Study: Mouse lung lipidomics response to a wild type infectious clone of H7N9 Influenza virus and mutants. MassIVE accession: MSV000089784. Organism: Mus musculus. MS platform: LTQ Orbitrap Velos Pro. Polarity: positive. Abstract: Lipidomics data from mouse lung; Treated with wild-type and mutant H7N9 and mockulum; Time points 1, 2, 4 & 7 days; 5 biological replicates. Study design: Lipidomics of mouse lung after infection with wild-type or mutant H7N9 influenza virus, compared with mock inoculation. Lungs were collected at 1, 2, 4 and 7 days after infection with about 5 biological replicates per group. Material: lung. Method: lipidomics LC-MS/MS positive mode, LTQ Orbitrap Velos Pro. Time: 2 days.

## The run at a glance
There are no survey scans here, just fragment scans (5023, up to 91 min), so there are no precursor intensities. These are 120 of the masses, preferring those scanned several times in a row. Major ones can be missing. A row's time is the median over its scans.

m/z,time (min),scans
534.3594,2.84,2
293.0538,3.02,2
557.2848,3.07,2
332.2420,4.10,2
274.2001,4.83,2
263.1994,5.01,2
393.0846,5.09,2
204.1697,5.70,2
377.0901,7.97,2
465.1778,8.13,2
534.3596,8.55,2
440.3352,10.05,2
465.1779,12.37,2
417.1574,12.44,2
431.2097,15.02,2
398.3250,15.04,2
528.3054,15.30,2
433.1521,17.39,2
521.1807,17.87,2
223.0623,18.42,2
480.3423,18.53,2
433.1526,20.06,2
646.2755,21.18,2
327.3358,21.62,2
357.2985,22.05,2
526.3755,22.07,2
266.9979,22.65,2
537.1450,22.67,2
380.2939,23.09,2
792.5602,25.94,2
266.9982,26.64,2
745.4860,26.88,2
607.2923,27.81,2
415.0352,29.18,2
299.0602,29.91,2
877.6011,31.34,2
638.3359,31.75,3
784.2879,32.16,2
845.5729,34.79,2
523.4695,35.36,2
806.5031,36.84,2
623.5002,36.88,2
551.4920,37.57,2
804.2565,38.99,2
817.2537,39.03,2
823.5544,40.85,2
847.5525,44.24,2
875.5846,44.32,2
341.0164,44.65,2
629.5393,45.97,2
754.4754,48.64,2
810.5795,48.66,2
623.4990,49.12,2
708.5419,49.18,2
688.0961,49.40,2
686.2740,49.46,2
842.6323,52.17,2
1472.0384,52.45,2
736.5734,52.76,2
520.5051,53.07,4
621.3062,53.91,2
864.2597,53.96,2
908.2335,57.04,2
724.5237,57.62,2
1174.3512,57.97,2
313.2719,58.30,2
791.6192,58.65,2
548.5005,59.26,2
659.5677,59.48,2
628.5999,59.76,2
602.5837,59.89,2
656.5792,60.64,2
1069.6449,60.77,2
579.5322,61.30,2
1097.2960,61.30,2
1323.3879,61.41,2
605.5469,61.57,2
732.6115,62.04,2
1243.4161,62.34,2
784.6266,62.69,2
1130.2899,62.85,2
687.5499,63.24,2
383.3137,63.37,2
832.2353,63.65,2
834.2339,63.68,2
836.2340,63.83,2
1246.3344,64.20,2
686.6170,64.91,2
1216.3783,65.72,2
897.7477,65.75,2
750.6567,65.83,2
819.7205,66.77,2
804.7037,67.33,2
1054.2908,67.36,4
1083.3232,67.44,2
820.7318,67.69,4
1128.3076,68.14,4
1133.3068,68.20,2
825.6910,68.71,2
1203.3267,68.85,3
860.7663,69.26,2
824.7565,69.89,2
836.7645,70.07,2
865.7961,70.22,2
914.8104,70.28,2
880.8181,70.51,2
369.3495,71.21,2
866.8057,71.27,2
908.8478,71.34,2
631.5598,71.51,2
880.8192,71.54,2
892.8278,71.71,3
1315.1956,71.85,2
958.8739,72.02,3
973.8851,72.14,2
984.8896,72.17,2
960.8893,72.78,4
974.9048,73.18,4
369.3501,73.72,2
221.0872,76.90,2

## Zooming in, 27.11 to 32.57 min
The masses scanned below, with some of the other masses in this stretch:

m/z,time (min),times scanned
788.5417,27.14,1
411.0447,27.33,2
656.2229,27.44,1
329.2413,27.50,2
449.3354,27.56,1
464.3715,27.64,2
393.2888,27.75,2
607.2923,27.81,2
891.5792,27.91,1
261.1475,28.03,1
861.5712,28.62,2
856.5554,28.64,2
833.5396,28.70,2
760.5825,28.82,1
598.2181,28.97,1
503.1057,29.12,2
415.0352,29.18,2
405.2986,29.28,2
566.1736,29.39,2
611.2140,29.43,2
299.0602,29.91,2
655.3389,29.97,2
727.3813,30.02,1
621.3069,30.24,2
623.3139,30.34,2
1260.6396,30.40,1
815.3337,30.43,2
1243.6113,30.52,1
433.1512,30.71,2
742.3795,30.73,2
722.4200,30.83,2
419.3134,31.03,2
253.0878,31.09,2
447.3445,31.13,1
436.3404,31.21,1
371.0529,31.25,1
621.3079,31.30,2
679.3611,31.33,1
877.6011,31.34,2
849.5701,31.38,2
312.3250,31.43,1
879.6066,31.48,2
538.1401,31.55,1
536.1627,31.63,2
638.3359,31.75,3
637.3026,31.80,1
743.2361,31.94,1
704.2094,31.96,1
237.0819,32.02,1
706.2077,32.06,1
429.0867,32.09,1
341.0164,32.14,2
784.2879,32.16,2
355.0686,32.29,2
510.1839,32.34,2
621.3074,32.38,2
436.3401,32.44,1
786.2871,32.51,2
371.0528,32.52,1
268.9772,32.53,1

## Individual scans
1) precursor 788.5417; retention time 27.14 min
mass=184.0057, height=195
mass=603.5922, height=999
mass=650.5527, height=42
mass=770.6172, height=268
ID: Ion formula probably C42H79NO10P+. Estimated probability 0.61.

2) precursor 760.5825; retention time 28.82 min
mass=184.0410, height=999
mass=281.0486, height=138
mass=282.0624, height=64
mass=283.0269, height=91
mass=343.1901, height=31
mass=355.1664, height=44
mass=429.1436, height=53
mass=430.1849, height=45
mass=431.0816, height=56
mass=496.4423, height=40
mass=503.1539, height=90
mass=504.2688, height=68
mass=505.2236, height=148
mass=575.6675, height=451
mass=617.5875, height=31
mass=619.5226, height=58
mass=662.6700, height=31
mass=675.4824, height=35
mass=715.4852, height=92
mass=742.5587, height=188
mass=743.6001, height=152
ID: Ion formula probably C42H83NO8P+. This scan alone may not settle the call.

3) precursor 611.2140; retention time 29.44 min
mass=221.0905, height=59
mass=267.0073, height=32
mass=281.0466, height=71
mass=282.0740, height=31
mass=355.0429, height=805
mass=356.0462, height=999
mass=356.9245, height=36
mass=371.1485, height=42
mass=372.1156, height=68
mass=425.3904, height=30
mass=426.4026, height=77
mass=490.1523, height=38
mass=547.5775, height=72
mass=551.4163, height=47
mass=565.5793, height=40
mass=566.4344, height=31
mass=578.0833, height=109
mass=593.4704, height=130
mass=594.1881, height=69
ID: Likely siloxane background ion. This scan alone may not settle the call. Estimated probability 0.93.

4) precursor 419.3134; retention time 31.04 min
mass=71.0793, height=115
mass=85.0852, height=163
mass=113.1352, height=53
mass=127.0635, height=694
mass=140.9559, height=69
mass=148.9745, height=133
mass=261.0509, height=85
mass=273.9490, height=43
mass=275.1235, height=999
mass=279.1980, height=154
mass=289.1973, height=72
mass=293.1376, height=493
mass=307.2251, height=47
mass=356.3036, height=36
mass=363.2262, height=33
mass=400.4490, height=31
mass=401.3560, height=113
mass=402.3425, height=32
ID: Ion formula probably C26H43O4+. Much of the strong signal is not assigned to this ion.

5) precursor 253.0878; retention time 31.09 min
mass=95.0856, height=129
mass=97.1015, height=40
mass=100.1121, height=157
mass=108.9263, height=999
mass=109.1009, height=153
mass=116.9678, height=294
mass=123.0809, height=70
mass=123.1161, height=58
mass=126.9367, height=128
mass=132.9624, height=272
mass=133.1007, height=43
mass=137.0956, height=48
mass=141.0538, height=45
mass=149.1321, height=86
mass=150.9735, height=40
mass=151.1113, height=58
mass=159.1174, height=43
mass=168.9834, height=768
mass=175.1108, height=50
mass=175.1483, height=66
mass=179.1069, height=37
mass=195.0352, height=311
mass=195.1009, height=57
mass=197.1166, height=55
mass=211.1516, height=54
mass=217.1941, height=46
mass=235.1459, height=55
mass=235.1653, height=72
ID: By mass alone: 151.1113 C10H15O+, 149.1321 C11H17+, 123.1161 C9H15+, 109.1009 C8H13+, 95.0856 C7H11+. No confident formula. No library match.

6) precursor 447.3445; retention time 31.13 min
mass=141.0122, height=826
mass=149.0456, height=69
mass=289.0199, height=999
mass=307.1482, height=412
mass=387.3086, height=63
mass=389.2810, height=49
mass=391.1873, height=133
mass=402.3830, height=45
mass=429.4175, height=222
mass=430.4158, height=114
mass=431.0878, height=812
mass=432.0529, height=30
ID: Ion formula probably C28H47O4+. Another ion of the same compound would help confirm this. Much of the strong signal is not assigned to this ion.

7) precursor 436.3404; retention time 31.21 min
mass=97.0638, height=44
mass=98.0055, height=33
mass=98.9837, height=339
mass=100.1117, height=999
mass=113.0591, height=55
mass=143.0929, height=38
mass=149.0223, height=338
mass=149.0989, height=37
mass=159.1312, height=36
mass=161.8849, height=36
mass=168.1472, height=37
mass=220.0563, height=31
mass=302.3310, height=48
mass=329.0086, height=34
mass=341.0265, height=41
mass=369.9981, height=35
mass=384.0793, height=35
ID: Ion formula probably C26H46NO4+. Another ion of the same compound would help confirm this. Estimated probability 0.86.
Fragment ions:
  97.0638 C6H9O+
  113.0591 C6H9O2+
  149.0223 C8H5O3+

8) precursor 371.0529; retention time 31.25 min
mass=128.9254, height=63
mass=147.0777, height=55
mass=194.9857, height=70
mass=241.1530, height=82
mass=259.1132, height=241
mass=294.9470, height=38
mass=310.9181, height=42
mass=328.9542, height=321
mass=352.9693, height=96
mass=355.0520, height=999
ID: Likely metal adduct ion. This scan alone may not settle the call. Estimated probability 0.72.

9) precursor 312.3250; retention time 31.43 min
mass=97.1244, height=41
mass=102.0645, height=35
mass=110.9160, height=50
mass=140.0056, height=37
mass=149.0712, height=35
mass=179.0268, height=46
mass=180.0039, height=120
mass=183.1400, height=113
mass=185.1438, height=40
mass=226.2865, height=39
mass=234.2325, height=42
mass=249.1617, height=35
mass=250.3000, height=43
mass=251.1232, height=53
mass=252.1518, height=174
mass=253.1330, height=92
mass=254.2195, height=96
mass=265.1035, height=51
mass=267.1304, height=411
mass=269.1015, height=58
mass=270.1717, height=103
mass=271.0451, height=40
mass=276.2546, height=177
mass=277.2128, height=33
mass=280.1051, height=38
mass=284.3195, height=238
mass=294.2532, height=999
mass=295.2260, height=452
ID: Ion formula probably C20H42NO+. The call may need more than this one scan. Much of the strong signal is not assigned to this ion.

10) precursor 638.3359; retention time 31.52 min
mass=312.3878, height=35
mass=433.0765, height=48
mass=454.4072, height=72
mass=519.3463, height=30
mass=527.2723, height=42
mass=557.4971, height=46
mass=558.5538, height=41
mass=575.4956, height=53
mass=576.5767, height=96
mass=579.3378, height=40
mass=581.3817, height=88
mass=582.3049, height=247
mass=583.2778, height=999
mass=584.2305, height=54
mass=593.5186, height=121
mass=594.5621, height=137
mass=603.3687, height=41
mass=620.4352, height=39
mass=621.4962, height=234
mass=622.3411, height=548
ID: Ion formula probably C33H54NO7P2+. Another ion of the same compound would help confirm this.

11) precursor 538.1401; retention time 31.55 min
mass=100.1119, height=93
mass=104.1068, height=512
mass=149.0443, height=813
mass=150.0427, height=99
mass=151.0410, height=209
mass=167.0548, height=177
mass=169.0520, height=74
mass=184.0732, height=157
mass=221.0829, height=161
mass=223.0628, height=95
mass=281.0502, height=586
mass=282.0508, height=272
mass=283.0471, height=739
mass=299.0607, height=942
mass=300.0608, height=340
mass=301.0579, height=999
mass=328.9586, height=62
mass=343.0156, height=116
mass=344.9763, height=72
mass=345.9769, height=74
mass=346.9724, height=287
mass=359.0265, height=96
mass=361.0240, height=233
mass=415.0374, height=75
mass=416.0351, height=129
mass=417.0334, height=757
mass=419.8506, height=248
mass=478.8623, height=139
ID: By mass alone: 104.1068 C5H14NO+, 100.1119 C6H14N+. Often a marker: 104.1068 (choline); isomers are possible. No confident formula. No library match.

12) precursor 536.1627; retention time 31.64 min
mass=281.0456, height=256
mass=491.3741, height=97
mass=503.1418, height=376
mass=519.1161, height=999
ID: Likely siloxane background ion. This scan alone may not settle the call. Estimated probability 0.93.

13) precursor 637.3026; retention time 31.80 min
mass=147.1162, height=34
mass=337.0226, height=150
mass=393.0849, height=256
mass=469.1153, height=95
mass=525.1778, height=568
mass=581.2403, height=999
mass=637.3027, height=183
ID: Precursor loses C4H8 to 581.2403. Ranked ion formulas (unconfirmed): C29H49O15+ 0.86. The first would be C29H48O15 as [M+H]+. Assuming C29H49O15+: fragments: 581.2403 C25H41O15+, 525.1778 C21H33O15+, 469.1153 C17H25O15+, 393.0849 C11H21O15+. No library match.

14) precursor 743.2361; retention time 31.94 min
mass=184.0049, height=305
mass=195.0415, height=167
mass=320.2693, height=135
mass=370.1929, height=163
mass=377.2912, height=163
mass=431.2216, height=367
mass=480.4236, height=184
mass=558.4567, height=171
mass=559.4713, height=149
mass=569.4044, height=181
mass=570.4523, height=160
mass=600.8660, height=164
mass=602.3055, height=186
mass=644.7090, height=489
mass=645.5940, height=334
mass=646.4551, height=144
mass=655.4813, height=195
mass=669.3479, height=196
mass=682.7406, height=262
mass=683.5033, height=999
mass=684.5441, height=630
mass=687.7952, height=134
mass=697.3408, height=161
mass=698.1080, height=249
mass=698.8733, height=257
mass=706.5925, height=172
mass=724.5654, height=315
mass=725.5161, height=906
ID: Ion formula probably C33H43O19+. Much of the strong signal is not assigned to this ion.

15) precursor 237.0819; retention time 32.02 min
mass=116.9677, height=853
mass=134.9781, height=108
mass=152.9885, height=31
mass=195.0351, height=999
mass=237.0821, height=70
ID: Likely inorganic or metal-containing ion. Estimated probability 0.93.

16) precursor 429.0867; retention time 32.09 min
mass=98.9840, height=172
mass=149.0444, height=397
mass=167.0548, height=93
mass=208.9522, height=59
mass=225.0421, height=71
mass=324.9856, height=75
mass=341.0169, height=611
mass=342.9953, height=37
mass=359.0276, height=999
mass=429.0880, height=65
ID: Likely siloxane background ion. Estimated probability 0.95.

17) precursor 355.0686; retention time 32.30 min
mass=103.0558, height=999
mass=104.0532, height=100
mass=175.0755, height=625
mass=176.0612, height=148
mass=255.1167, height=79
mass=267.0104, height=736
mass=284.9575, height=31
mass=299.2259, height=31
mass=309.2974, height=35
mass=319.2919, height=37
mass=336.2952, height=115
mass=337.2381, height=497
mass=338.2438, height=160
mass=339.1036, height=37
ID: Likely siloxane background ion. This scan alone may not settle the call. Estimated probability 0.93.

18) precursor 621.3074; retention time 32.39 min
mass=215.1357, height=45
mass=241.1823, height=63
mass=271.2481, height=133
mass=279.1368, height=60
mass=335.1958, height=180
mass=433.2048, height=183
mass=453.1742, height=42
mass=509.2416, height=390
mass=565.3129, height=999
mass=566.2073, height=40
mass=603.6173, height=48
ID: Ion formula C33H51O7P2+; adduct and structure open. This scan alone may not settle the call. Much of the strong signal is not assigned to this ion.

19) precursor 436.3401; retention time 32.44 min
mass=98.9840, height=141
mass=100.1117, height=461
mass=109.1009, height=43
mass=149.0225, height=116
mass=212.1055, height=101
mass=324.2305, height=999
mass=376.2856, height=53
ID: Ion formula probably C26H46NO4+. The call may need more than this one scan.

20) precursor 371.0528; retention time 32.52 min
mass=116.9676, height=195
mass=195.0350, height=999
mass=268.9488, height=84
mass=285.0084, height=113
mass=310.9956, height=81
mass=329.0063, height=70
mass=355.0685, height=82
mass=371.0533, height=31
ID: Likely metal adduct ion. Estimated probability 0.78.

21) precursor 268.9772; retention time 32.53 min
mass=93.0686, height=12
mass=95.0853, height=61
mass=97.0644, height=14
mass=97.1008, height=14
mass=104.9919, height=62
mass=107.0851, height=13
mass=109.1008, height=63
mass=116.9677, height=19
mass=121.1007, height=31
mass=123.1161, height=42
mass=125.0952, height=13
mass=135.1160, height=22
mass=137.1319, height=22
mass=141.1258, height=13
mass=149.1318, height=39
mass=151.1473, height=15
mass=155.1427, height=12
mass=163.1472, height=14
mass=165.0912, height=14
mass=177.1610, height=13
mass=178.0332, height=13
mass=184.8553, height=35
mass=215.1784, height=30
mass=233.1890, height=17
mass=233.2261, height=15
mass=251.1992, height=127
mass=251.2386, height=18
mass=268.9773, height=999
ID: No confident formula. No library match.

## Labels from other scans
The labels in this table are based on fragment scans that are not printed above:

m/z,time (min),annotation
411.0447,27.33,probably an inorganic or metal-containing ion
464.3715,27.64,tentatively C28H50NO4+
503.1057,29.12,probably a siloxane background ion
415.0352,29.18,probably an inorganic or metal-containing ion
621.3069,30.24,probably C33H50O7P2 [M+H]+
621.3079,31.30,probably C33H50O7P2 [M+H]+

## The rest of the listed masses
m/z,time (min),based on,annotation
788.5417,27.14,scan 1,tentatively C42H79NO10P+
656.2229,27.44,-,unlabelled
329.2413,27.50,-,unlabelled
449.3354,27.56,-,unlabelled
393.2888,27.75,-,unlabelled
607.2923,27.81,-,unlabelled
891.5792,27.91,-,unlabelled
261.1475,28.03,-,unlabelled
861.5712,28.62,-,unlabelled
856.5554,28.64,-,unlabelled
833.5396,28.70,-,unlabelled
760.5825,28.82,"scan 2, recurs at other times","tentatively C42H83NO8P+ (perhaps background, or a peak's tail)"
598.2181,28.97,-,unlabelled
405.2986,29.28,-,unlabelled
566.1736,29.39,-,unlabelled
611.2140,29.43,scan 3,probably a siloxane background ion
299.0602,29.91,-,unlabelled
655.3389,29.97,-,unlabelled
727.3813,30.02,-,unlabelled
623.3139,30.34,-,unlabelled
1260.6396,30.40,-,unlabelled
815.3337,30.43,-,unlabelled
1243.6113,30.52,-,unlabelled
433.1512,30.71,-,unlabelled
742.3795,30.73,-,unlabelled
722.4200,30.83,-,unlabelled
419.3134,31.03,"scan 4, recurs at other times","tentatively C26H43O4+ (the spectrum may be mixed) (perhaps background, or a peak's tail)"
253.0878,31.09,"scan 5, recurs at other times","unlabelled (perhaps background, or a peak's tail)"
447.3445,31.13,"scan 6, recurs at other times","tentatively C28H47O4+ (the spectrum may be mixed) (perhaps background, or a peak's tail)"
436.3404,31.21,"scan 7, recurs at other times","tentatively C26H46NO4+ (perhaps background, or a peak's tail)"
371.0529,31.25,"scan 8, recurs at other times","probably a metal adduct ion (perhaps background, or a peak's tail)"
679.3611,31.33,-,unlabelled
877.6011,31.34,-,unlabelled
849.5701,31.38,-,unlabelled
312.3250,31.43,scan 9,tentatively C20H42NO+ (the spectrum may be mixed)
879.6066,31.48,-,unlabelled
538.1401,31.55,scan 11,unlabelled
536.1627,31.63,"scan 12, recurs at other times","probably a siloxane background ion (perhaps background, or a peak's tail)"
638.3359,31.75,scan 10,tentatively C33H54NO7P2+
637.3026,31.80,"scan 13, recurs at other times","unlabelled (perhaps background, or a peak's tail)"
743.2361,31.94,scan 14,tentatively C33H43O19+ (the spectrum may be mixed)
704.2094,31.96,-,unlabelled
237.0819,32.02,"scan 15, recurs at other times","probably an inorganic or metal-containing ion (perhaps background, or a peak's tail)"
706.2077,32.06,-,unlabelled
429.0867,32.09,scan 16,probably a siloxane background ion
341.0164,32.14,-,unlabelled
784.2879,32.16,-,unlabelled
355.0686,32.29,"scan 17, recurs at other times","probably a siloxane background ion (perhaps background, or a peak's tail)"
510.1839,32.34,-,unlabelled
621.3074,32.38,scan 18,probably C33H51O7P2+ (the spectrum may be mixed)
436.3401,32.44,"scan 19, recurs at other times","tentatively C26H46NO4+ (perhaps background, or a peak's tail)"
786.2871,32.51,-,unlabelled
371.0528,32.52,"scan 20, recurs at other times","probably a metal adduct ion (perhaps background, or a peak's tail)"
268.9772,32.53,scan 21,unlabelled